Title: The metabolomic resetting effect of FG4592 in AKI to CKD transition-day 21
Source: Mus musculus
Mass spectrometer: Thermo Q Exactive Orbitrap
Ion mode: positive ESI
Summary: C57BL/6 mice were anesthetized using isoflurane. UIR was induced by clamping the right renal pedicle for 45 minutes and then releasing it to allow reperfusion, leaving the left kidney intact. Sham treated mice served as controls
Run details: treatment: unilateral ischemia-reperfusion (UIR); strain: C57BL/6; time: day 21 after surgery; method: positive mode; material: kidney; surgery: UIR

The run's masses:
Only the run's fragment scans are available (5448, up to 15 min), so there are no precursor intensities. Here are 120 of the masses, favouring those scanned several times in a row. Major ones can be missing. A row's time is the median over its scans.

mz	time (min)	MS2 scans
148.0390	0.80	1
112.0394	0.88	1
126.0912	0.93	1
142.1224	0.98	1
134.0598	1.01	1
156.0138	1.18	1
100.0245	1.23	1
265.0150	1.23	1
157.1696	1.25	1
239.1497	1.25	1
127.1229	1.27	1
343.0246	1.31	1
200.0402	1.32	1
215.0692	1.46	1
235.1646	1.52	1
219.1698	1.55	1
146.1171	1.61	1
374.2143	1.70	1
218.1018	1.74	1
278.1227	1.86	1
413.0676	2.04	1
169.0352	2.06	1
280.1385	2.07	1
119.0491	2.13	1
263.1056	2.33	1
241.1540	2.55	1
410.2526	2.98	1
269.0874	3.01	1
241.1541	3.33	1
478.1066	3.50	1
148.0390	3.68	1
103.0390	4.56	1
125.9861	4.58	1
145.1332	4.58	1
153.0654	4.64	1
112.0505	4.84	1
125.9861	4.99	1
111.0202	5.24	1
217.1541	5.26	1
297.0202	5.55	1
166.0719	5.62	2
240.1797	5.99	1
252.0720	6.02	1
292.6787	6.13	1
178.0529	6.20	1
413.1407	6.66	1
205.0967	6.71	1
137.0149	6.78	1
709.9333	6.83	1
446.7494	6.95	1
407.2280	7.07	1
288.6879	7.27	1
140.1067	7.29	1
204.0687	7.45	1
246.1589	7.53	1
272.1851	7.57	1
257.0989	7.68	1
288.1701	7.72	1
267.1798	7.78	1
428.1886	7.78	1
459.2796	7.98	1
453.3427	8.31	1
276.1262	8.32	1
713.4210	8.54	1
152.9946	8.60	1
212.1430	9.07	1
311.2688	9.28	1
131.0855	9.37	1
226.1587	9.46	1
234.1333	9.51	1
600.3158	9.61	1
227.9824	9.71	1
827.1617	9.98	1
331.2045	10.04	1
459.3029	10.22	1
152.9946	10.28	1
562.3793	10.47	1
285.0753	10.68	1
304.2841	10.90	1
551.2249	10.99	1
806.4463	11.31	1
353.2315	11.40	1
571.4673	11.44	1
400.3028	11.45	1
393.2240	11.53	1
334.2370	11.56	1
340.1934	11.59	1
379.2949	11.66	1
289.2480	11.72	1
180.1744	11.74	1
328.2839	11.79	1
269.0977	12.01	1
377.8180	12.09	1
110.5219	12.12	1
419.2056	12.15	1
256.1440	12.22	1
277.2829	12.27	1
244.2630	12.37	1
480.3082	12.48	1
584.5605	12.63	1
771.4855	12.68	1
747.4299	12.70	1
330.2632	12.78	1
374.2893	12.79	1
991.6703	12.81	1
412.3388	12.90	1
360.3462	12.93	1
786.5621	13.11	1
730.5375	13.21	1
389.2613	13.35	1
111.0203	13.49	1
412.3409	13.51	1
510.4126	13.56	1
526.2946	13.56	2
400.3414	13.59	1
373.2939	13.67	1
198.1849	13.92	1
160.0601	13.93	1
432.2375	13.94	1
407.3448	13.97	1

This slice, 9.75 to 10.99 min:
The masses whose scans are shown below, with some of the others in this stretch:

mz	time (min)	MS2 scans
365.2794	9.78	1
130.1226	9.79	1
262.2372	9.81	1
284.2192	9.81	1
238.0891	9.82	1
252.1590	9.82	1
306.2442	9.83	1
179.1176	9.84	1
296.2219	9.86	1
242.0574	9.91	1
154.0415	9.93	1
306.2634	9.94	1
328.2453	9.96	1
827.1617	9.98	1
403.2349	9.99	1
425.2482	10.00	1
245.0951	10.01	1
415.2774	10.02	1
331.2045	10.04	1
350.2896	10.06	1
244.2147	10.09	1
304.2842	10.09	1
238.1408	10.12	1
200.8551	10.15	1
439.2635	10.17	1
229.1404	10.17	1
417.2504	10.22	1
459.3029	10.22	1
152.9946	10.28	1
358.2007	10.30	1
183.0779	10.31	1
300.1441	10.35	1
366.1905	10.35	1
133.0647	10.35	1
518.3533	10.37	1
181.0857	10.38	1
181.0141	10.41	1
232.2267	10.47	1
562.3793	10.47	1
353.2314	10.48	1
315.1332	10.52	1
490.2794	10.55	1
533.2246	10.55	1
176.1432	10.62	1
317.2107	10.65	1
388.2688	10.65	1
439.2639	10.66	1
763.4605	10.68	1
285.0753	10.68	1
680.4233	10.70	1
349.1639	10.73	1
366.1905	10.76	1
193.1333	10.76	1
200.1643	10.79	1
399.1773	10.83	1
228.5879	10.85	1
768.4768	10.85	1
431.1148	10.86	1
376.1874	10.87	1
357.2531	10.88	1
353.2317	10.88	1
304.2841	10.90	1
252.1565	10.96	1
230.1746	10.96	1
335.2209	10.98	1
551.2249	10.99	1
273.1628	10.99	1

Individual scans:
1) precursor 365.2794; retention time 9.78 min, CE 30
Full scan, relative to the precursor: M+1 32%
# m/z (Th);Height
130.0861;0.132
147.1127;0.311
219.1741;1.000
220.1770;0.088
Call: Ion C21H37N2O3+, likely [M+H]+ of C21H36N2O3; structure open. Class: Carboxylic acids and derivatives.
Peak assignments: 130.0861 = C6H12NO2+; 147.1127 = C6H15N2O2+; 219.1741 = C15H23O+
Ranked candidates for C21H36N2O3 [M+H]+: CC(C)(C)c1cc(CNCCCCC(N)C(=O)O)cc(C(C)(C)C)c1O (in silico), p=0.20; other, p=0.80

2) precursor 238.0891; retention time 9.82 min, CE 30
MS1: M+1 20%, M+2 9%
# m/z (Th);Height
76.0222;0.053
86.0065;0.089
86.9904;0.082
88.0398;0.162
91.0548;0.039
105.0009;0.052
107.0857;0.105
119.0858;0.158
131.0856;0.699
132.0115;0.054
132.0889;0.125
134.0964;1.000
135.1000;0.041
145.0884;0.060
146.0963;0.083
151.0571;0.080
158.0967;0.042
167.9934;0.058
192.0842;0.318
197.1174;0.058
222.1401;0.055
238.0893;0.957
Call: Ion C12H16NO2S+, likely [M+H]+ of C12H15NO2S; structure open. Class: Carboxylic acids and derivatives.
Peak assignments: 76.0222 = C2H6NS+; 86.0065 = C3H4NS+; 86.9904 = C3H3OS+; 88.0398 = C3H6NO2+; 105.0009 = C3H5O2S+; 107.0857 = C8H11+; 119.0858 = C9H11+; 131.0856 = C10H11+; 132.0115 = C4H6NO2S+; 134.0964 = C9H12N+; 146.0963 = C10H12N+ (loss of C2H4O2S); 151.0571 = C9H11S+ (loss of C3H5NO2); 158.0967 = C11H12N+ (loss of CH4O2S); 192.0842 = C11H14NS+ (loss of CH2O2); 238.0893 = precursor

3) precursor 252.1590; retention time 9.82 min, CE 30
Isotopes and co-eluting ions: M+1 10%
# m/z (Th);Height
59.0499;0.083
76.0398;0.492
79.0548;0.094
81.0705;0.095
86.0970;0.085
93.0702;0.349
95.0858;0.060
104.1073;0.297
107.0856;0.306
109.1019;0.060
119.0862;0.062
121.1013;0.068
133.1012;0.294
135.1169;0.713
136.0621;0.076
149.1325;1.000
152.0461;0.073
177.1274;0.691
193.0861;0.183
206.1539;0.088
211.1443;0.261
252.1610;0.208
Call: The ion is C14H22NO3+. Class: Carboxylic acids and derivatives.
Peak assignments: 59.0499 = C3H7O+; 76.0398 = C2H6NO2+; 79.0548 = C6H7+; 81.0705 = C6H9+; 86.0970 = C5H12N+; 93.0702 = C7H9+; 95.0858 = C7H11+; 104.1073 = C5H14NO+; 107.0856 = C8H11+; 109.1019 = C8H13+; 119.0862 = C9H11+; 121.1013 = C9H13+; 133.1012 = C10H13+; 135.1169 = C10H15+; 149.1325 = C11H17+; 177.1274 = C12H17O+ (loss of C2H5NO2); 193.0861 = C11H13O3+ (loss of C3H9N); 206.1539 = C13H20NO+ (loss of CH2O2); 252.1610 = precursor

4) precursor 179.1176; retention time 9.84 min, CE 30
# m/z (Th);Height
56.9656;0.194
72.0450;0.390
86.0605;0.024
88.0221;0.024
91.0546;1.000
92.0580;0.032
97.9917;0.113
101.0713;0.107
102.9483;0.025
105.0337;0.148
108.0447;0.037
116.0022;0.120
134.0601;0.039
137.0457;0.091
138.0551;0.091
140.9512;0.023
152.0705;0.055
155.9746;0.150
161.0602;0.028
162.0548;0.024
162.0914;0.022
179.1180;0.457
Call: The ion is C10H15N2O+. Class: Benzene and substituted derivatives.
Peak assignments: 72.0450 = C3H6NO+; 91.0546 = C7H7+ (loss of C3H8N2O); 101.0713 = C4H9N2O+ (loss of C6H6); 105.0337 = C7H5O+ (loss of C3H10N2); 179.1180 = precursor

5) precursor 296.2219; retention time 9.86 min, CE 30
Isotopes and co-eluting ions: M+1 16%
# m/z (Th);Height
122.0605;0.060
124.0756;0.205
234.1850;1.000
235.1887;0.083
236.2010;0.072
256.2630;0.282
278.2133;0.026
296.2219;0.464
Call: Ion formula probably C17H30NO3+.
Peak assignments: 122.0605 = C7H8NO+; 124.0756 = C7H10NO+; 234.1850 = C15H24NO+ (loss of C2H6O2); 236.2010 = C15H26NO+ (loss of C2H4O2); 296.2219 = precursor

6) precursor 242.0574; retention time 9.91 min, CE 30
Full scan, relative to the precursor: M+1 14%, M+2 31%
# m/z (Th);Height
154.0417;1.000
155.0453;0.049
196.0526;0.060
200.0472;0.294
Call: Ion C11H13ClNO3+, likely [M+H]+ of C11H12ClNO3; structure open. Class: Carboxylic acids and derivatives.
Peak assignments: 154.0417 = C8H9ClN+ (loss of C3H4O3); 196.0526 = C10H11ClNO+ (loss of CH2O2); 200.0472 = C9H11ClNO2+ (loss of C2H2O)
Ranked candidates for C11H12ClNO3 [M+H]+: N-acetyl-4-chlorophenylalanine, CC(=O)NC(Cc1ccc(Cl)cc1)C(=O)O, p=0.19; 2-acetamido-3-(3-chlorophenyl)propanoic acid, CC(=O)NC(Cc1cccc(Cl)c1)C(=O)O, p=0.09; 2-acetamido-3-(2-chlorophenyl)propanoic acid, CC(=O)NC(Cc1ccccc1Cl)C(=O)O, p=0.07; other, p=0.65

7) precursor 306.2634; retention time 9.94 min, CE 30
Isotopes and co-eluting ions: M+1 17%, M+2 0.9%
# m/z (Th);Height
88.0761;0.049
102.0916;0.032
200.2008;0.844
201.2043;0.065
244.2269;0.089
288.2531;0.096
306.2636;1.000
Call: Ion C16H36NO4+, likely [M+H]+ of C16H35NO4; structure open.
Peak assignments: 88.0761 = C4H10NO+; 200.2008 = C12H26NO+; 244.2269 = C14H30NO2+ (loss of C2H6O2); 288.2531 = C16H34NO3+ (loss of H2O); 306.2636 = precursor

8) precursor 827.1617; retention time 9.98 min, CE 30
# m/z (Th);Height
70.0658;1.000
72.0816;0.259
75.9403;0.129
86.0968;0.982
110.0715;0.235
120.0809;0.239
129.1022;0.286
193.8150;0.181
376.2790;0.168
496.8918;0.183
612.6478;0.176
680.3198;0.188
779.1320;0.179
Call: Low-mass fragments fit 129.1022 C6H13N2O+, 120.0809 C8H10N+, 110.0715 C5H8N3+, 86.0968 C5H12N+, 70.0658 C4H8N+. Possible markers: 120.0809 (phenylalanine immonium), 110.0715 (histidine immonium), 86.0968 (leucine or isoleucine immonium).

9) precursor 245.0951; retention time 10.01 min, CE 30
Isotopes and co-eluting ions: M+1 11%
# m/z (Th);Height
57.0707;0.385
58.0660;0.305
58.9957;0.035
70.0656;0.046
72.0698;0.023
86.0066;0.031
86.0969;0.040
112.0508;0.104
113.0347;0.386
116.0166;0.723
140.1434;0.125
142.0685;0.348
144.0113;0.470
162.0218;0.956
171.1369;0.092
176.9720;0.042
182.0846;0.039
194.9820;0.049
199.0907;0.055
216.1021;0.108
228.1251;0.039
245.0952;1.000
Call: Ion formula probably C10H17N2O3S+.
Peak assignments: 57.0707 = C4H9+; 58.0660 = C3H8N+; 70.0656 = C4H8N+; 86.0969 = C5H12N+; 113.0347 = C4H5N2O2+; 116.0166 = C4H6NOS+; 142.0685 = C7H12NS+; 144.0113 = C5H6NO2S+; 162.0218 = C5H8NO3S+ (loss of C5H9N); 199.0907 = C9H15N2OS+ (loss of CH2O2); 245.0952 = precursor

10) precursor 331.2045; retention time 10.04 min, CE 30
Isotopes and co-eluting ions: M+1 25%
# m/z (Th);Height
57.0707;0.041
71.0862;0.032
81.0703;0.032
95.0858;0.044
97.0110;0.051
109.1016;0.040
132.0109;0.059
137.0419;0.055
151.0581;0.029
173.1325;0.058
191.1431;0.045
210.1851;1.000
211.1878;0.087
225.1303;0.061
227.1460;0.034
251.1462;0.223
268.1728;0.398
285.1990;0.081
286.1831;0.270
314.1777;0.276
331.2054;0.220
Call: The ion is C16H31N2O3S+. Class: Carboxylic acids and derivatives.
Peak assignments: 57.0707 = C4H9+; 95.0858 = C7H11+; 97.0110 = C5H5S+; 109.1016 = C8H13+; 132.0109 = C4H6NO2S+; 137.0419 = C8H9S+; 173.1325 = C13H17+; 191.1431 = C13H19O+; 210.1851 = C13H24NO+; 225.1303 = C13H21OS+; 251.1462 = C15H23OS+; 268.1728 = C15H26NOS+ (loss of CH5NO2); 285.1990 = C15H29N2OS+ (loss of CH2O2); 286.1831 = C15H28NO2S+ (loss of CH3NO); 314.1777 = C16H28NO3S+ (loss of NH3); 331.2054 = precursor

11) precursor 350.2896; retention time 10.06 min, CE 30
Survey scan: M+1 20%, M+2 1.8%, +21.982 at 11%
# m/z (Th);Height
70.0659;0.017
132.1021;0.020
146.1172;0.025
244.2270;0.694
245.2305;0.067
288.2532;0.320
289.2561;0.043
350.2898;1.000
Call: The ion is C18H40NO5+.
Peak assignments: 244.2270 = C14H30NO2+; 288.2532 = C16H34NO3+ (loss of C2H6O2); 350.2898 = precursor

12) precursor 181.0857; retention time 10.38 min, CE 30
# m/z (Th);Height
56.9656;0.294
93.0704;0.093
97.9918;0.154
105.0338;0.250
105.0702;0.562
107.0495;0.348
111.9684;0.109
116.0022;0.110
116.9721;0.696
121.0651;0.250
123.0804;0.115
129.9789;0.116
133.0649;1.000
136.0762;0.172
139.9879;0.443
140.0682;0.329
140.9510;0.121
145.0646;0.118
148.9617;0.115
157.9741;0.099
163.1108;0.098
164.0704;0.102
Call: Ion C10H13O3+, likely [M+H]+ of C10H12O3; structure open. The spectrum may be mixed.

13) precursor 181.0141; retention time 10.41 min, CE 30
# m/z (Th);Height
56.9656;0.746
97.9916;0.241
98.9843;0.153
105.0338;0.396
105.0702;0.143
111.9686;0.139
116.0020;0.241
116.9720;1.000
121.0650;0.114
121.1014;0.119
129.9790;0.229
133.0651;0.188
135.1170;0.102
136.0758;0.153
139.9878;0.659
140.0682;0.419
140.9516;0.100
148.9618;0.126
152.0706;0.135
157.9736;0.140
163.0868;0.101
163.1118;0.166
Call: Reads as nickel adduct ion (NiC6H9N3+). The spectrum may be mixed.

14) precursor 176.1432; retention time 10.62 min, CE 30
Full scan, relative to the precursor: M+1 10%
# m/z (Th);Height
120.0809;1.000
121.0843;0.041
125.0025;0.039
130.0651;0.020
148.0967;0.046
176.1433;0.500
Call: The ion is C12H18N+.
Peak assignments: 120.0809 = C8H10N+ (loss of C4H8); 176.1433 = precursor

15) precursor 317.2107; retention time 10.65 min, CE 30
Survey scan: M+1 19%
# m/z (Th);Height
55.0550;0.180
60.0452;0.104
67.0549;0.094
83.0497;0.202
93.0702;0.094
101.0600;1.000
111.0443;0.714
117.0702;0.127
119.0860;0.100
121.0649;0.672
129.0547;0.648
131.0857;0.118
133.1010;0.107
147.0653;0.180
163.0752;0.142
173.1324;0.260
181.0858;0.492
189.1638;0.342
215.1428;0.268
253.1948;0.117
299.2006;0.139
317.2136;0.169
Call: The ion is C20H29O3+.
Peak assignments: 55.0550 = C4H7+; 67.0549 = C5H7+; 83.0497 = C5H7O+; 93.0702 = C7H9+; 101.0600 = C5H9O2+; 111.0443 = C6H7O2+; 117.0702 = C9H9+; 119.0860 = C9H11+; 121.0649 = C8H9O+; 129.0547 = C6H9O3+; 131.0857 = C10H11+; 133.1010 = C10H13+; 163.0752 = C10H11O2+; 173.1324 = C13H17+; 181.0858 = C10H13O3+; 189.1638 = C14H21+; 215.1428 = C15H19O+; 253.1948 = C19H25+ (loss of CH2O2 + H2O); 299.2006 = C20H27O2+ (loss of H2O); 317.2136 = precursor

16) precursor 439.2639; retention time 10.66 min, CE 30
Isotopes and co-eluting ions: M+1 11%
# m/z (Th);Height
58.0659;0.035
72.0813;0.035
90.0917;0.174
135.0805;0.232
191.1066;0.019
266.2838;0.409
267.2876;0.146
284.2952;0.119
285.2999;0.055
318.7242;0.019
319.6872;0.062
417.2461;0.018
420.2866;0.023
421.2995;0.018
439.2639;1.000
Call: Low-mass fragments fit 135.0805 C9H11O+, 90.0917 C4H12NO+, 72.0813 C4H10N+. Candidate ion formulas, none certain: C19H39N2O9+ 0.28.

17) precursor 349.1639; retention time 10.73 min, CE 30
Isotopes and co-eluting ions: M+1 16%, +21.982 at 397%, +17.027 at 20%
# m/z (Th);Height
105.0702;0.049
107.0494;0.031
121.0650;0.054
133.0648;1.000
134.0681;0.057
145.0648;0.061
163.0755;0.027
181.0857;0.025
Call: [M+H]+ of C19H24O6; probably Bisphenol F Bis(2,3-dihydroxypropyl) Ether, OCC(O)COc1ccc(Cc2ccc(OCC(O)CO)cc2)cc1 or a near isomer.
Peak assignments: 105.0702 = C8H9+; 121.0650 = C8H9O+; 133.0648 = C9H9O+; 145.0648 = C10H9O+
Ranked candidates for C19H24O6 [M+H]+: Bisphenol F Bis(2,3-dihydroxypropyl) Ether, OCC(O)COc1ccc(Cc2ccc(OCC(O)CO)cc2)cc1, p=0.47; OC(COCOCC(O)COc1ccccc1)COc1ccccc1, p=0.18; OCC(O)COc1ccccc1Cc1ccccc1OCC(O)CO, p=0.03; other, p=0.32

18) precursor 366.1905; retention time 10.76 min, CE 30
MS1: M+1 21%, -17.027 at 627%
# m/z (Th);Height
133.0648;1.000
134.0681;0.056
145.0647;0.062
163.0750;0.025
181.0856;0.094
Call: Comes out with scan 17, and together they fit one molecule, C19H24O6, as [M+H]+ there and [M+NH4]+ here. That would make the ion C19H28NO6+.
Peak assignments: 133.0648 = C9H9O+; 145.0647 = C10H9O+; 181.0856 = C10H13O3+

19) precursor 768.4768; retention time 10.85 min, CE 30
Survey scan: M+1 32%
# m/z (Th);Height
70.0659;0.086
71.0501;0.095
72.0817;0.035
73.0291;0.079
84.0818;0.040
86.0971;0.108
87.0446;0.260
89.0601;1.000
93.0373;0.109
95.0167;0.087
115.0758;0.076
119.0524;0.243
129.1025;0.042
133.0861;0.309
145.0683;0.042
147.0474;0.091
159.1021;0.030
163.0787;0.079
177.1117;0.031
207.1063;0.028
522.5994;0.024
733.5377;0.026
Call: Low-mass fragments fit 133.0861 C6H13O3+, 115.0758 C6H11O2+, 89.0601 C4H9O2+, 87.0446 C4H7O2+, 86.0971 C5H12N+, 73.0291 C3H5O2+. Possible markers: 133.0861 (polyethylene glycol unit), 89.0601 (polyethylene glycol unit).

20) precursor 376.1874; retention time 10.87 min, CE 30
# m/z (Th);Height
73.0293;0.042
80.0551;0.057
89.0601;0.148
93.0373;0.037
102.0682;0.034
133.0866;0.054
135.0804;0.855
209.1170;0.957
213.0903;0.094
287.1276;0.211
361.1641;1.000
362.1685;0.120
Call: Low-mass fragments fit 135.0804 C9H11O+, 133.0866 C6H13O3+, 89.0601 C4H9O2+. Candidate ion formulas, none certain: C17H31NO6P+ 0.13. The spectrum may be mixed.

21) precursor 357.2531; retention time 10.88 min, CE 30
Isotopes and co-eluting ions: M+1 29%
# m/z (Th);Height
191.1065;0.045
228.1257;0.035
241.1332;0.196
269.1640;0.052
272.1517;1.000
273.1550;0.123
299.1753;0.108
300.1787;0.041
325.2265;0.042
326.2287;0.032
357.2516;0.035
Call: The ion is C22H33N2O2+.
Peak assignments: 191.1065 = C12H15O2+; 241.1332 = C15H17N2O+; 272.1517 = C16H20N2O2+•; 299.1753 = C18H23N2O2+ (loss of C4H10); 357.2516 = precursor

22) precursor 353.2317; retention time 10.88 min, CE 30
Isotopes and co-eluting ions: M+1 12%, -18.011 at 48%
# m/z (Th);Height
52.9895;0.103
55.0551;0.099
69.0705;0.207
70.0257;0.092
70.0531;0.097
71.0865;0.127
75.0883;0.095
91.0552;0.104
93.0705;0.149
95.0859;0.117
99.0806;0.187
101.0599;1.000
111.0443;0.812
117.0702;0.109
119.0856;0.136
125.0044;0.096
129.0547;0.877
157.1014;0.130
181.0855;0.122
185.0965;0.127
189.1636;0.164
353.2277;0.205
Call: The ion is C20H33O5+.
Peak assignments: 55.0551 = C4H7+; 69.0705 = C5H9+; 71.0865 = C5H11+; 91.0552 = C7H7+; 93.0705 = C7H9+; 95.0859 = C7H11+; 99.0806 = C6H11O+; 101.0599 = C5H9O2+; 111.0443 = C6H7O2+; 117.0702 = C9H9+; 119.0856 = C9H11+; 129.0547 = C6H9O3+; 157.1014 = C12H13+; 181.0855 = C10H13O3+; 185.0965 = C13H13O+; 189.1636 = C14H21+
Ranked candidates: 6-keto-PGF1a, CCCCCC(O)C=CC1C(O)CC(O)C1CC(=O)CCCCC(=O)O as [M+H-H2O]+, p=0.15; CCCCCC(O)C=CC1C(O)CC2OC(CCCCC(=O)O)=CC21 as [M+H]+, p=0.05; other, p=0.80

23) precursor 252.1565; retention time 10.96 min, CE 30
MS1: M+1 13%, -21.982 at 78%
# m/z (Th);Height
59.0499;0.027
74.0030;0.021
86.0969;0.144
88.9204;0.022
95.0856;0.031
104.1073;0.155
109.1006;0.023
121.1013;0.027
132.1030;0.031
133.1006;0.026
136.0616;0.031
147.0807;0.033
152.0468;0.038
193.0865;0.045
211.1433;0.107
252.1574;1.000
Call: Ion C12H23NNaO3+, likely [M+Na]+ of C12H23NO3; structure open. Class: Fatty Acyls. Another ion of the same compound would help confirm this.
Peak assignments: 59.0499 = C3H7O+; 86.0969 = C5H12N+; 95.0856 = C7H11+; 104.1073 = C5H14NO+; 109.1006 = C8H13+; 121.1013 = C9H13+; 132.1030 = C6H14NO2+; 133.1006 = C10H13+; 147.0807 = C10H11O+; 252.1574 = precursor

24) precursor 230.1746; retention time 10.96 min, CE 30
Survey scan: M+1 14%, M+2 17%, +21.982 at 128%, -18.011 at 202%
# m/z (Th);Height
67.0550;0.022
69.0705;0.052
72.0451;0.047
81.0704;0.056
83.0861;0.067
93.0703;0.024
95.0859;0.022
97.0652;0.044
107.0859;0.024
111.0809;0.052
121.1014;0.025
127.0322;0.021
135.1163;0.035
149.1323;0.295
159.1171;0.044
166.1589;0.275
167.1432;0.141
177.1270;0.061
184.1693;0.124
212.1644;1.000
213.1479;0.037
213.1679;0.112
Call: Appears at about the same time as scan 23, and together they fit one molecule, C12H23NO3, as [M+Na]+ there and [M+H]+ here. That would make the ion C12H24NO3+.
Peak assignments: 69.0705 = C5H9+; 72.0451 = C3H6NO+; 81.0704 = C6H9+; 83.0861 = C6H11+; 97.0652 = C6H9O+; 111.0809 = C7H11O+; 149.1323 = C11H17+; 159.1171 = C12H15+; 166.1589 = C11H20N+ (loss of CH2O2 + H2O); 167.1432 = C11H19O+ (loss of CH5NO2); 177.1270 = C12H17O+ (loss of 2 H2O + NH3); 184.1693 = C11H22NO+ (loss of CH2O2); 212.1644 = C12H22NO2+ (loss of H2O)
Ranked candidates for C12H23NO3 [M+H]+: 12-amino-12-oxododecanoic acid, NC(=O)CCCCCCCCCCC(=O)O (in silico), p=0.21; other, p=0.79

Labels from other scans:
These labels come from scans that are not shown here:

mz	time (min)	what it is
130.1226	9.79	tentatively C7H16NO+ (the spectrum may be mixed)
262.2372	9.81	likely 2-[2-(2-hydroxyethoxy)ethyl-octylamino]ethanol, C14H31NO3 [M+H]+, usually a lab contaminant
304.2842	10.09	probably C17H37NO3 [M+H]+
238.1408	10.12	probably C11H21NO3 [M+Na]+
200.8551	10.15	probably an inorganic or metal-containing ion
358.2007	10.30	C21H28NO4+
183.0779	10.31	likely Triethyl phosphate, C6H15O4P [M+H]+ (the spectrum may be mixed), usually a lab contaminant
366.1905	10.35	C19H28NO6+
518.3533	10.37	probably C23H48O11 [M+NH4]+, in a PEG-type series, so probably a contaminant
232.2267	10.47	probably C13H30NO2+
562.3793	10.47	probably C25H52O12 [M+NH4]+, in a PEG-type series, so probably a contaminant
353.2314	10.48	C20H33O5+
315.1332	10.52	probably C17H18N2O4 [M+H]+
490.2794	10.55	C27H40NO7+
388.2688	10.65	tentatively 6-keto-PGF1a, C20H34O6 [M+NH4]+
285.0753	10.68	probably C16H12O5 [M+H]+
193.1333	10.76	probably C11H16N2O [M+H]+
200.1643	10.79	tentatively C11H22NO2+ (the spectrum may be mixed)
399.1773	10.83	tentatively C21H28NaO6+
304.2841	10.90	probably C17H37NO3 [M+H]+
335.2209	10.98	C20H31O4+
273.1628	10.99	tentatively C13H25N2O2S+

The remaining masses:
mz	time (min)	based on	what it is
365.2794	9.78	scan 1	probably C21H36N2O3 [M+H]+
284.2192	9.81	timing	probably [M+Na]+ of the molecule that gives 262.2372 (C14H31NO3), usually a lab contaminant
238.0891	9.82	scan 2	probably C12H15NO2S [M+H]+
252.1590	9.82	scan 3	C14H22NO3+
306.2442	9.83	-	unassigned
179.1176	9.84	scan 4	C10H15N2O+
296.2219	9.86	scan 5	tentatively C17H30NO3+
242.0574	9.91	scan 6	probably C11H12ClNO3 [M+H]+
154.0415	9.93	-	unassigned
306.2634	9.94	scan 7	probably C16H35NO4 [M+H]+, in a PEG-type series, so probably a contaminant
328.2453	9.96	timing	probably [M+Na]+ of the molecule that gives 306.2634 (C16H35NO4), in a PEG-type series, so probably a contaminant
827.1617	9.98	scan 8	unassigned
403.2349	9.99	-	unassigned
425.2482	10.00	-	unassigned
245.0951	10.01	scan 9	tentatively C10H17N2O3S+
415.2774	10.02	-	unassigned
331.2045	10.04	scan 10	C16H31N2O3S+
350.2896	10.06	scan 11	C18H40NO5+, in a PEG-type series, so probably a contaminant
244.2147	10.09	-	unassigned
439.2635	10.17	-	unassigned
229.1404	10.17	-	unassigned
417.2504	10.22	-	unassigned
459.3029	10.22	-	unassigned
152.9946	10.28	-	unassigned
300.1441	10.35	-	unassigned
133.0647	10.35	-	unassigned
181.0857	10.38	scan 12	probably C10H12O3 [M+H]+ (the spectrum may be mixed)
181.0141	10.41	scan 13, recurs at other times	probably a nickel adduct ion (perhaps background, or a peak's tail)
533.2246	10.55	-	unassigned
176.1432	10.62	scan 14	C12H18N+
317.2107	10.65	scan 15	C20H29O3+
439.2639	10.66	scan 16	unassigned
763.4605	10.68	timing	probably [2M+Na]+ of the molecule that gives 388.2688 (tentatively 6-keto-PGF1a)
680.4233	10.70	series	likely an ethoxylated polymer, one of a series 44.026 Da apart in neutral mass
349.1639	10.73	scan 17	likely Bisphenol F Bis(2,3-dihydroxypropyl) Ether or an isomer, C19H24O6 [M+H]+
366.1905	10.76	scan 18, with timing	probably [M+NH4]+ of the molecule that gives 349.1639 (likely Bisphenol F Bis(2,3-dihydroxypropyl) Ether or an isomer)
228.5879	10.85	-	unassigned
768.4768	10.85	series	likely an ethoxylated polymer, one of a series 44.026 Da apart in neutral mass
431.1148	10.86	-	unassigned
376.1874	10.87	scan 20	unassigned
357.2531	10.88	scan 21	C22H33N2O2+
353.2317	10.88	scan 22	C20H33O5+
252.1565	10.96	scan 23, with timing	probably [M+Na]+ of the molecule that gives 230.1746 (C12H23NO3)
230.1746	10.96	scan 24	probably C12H23NO3 [M+H]+
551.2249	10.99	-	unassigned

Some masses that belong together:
- At 9.81 min, 2 masses probably come from one molecule, likely 2-[2-(2-hydroxyethoxy)ethyl-octylamino]ethanol (C14H31NO3), usually a lab contaminant: 262.2372 [M+H]+ and 284.2192 [M+Na]+.
- At 9.94 min, 2 masses probably come from one molecule, C16H35NO4, in a PEG-type series, so probably a contaminant: 306.2634 [M+H]+ and 328.2453 [M+Na]+.
- At 10.65 min, 2 masses probably come from one molecule, tentatively 6-keto-PGF1a (C20H34O6): 388.2688 [M+NH4]+ and 763.4605 [2M+Na]+.
- At 10.73 min, 2 masses probably come from one molecule, likely Bisphenol F Bis(2,3-dihydroxypropyl) Ether or an isomer (C19H24O6): 349.1639 [M+H]+ and 366.1905 [M+NH4]+.
- At 10.96 min, 2 masses probably come from one molecule, C12H23NO3: 230.1746 [M+H]+ and 252.1565 [M+Na]+.